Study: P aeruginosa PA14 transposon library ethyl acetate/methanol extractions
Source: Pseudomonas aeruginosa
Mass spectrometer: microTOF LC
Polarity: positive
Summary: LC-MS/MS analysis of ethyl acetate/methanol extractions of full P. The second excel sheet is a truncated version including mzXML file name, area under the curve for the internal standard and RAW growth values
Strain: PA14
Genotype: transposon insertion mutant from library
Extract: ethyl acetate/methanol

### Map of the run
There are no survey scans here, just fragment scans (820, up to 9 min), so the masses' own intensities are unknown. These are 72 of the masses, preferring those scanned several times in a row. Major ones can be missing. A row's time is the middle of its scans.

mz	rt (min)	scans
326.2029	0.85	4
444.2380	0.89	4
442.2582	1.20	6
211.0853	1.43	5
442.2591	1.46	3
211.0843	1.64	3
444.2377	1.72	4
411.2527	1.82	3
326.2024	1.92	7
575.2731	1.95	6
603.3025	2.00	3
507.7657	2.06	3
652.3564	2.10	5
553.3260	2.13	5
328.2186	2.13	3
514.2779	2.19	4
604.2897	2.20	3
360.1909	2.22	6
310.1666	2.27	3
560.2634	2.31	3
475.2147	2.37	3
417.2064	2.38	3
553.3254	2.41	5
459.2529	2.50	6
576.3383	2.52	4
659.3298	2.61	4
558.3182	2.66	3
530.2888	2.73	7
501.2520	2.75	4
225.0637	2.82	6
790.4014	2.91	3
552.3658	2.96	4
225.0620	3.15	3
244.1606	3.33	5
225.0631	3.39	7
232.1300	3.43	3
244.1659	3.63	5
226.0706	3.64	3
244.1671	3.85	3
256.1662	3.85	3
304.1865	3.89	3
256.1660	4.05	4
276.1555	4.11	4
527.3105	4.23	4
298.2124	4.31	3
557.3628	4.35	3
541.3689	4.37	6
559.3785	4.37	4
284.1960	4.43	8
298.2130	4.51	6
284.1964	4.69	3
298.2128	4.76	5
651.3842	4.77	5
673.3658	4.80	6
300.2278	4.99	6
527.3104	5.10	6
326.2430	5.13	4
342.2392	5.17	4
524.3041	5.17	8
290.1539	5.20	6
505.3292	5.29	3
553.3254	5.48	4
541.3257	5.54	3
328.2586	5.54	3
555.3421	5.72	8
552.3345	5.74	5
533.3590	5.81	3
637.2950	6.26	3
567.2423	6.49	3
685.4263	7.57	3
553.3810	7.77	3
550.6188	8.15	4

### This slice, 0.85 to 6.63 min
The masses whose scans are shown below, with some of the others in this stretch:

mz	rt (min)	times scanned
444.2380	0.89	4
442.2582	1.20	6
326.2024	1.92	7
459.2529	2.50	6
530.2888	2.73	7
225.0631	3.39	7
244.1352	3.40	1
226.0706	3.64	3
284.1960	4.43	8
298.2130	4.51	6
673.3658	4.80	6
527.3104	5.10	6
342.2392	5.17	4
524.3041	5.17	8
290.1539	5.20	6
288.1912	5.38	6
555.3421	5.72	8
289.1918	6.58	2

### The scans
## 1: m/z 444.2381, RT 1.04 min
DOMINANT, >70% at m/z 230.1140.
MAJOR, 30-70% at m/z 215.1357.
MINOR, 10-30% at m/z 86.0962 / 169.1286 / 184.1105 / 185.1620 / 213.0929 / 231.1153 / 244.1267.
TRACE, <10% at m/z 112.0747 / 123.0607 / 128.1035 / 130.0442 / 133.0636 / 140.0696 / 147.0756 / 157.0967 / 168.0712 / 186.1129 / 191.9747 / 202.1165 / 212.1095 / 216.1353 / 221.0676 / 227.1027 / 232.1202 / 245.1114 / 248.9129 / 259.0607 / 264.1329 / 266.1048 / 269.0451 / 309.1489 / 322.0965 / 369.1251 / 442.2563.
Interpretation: Tentative composition C25H34NO6+. This spectrum alone may not be enough to confirm it.
Annotated peaks:
- 309.1489: C20H21O3+
- 266.1048: C13H16NO5+
- 259.0607: C14H11O5+
- 213.0929: C14H13O2+
- 212.1095: C14H14NO+
- 186.1129: C9H16NO3+
- 184.1105: C13H14N+
- 133.0636: C9H9O+

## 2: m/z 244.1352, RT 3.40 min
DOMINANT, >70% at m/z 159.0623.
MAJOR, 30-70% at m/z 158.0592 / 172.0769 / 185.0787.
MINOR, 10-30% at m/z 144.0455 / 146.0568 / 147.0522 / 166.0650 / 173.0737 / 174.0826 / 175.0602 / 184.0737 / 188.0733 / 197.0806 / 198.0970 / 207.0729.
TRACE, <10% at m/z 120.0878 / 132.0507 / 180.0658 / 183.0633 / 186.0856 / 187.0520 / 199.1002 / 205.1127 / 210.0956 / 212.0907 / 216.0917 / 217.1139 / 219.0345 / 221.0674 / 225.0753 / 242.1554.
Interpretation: Tentative composition C15H18NO2+. This scan alone may not settle the call.

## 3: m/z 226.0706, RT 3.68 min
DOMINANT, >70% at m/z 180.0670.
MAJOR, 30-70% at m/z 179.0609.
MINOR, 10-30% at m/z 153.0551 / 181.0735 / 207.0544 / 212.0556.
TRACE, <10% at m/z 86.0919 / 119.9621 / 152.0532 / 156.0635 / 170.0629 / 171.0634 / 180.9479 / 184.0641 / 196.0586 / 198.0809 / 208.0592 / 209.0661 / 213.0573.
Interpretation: Likely phenazine-1-carboxylic acid, O=C(O)c1cccc2nc3ccccc3nc12 (C13H8N2O2, [M+H]+). The selected precursor is its M+1 isotope peak.

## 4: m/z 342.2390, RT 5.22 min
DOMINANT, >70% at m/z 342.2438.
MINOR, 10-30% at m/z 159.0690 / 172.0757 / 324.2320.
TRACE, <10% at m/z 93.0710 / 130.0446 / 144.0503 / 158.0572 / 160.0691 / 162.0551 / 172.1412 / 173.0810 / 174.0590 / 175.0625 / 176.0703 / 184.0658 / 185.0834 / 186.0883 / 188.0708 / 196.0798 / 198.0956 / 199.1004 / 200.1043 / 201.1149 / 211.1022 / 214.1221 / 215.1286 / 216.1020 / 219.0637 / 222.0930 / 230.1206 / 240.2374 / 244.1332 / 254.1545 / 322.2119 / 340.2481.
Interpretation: Tentative composition C22H32NO2+.
Annotated peaks:
- 342.2438: C22H32NO2+ precursor
- 324.2320: C22H30NO+
- 254.1545: C17H20NO+
- 244.1332: C15H18NO2+
- 216.1020: C13H14NO2+
- 214.1221: C14H16NO+
- 188.0708: C11H10NO2+
- 176.0703: C10H10NO2+
- 172.0757: C11H10NO+
- 162.0551: C9H8NO2+
- 93.0710: C7H9+

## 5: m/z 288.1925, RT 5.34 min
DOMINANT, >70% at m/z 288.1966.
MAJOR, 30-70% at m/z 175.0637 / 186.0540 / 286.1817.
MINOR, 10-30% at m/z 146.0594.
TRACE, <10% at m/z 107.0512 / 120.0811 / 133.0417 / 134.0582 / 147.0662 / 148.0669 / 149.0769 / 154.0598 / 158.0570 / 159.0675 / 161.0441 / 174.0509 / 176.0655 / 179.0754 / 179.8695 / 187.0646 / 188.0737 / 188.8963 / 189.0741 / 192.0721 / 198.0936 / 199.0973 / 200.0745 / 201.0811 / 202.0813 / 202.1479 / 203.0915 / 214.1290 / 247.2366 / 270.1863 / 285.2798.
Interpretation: Ion formula C18H26NO2+; adduct and structure open.

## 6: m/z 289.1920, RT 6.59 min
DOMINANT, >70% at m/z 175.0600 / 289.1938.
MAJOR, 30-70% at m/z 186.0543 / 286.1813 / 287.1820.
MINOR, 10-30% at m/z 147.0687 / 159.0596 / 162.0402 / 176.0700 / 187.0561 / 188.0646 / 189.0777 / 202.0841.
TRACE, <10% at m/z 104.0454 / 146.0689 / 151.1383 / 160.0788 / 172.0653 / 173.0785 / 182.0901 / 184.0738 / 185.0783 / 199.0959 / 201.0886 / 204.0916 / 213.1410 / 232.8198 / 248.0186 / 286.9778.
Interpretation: C17H25N2O2+; most likely C17H24N2O2 as [M+H]+. No structure assigned.

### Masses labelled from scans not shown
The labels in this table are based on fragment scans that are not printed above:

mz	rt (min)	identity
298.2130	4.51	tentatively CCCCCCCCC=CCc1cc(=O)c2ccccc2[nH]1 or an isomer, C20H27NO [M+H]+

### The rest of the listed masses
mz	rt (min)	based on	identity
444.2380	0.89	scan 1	tentatively C25H34NO6+
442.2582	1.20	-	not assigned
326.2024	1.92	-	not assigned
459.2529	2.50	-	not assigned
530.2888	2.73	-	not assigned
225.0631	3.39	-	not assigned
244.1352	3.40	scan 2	tentatively C15H18NO2+
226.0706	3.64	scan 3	perhaps an isotope peak of C13H9N2O2+
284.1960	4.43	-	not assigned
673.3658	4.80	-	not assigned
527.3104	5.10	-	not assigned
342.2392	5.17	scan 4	tentatively C22H32NO2+
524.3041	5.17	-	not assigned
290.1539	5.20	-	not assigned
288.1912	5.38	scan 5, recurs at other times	probably C18H26NO2+ (perhaps background, or a peak's tail)
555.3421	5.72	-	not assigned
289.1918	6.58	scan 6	probably C17H24N2O2 [M+H]+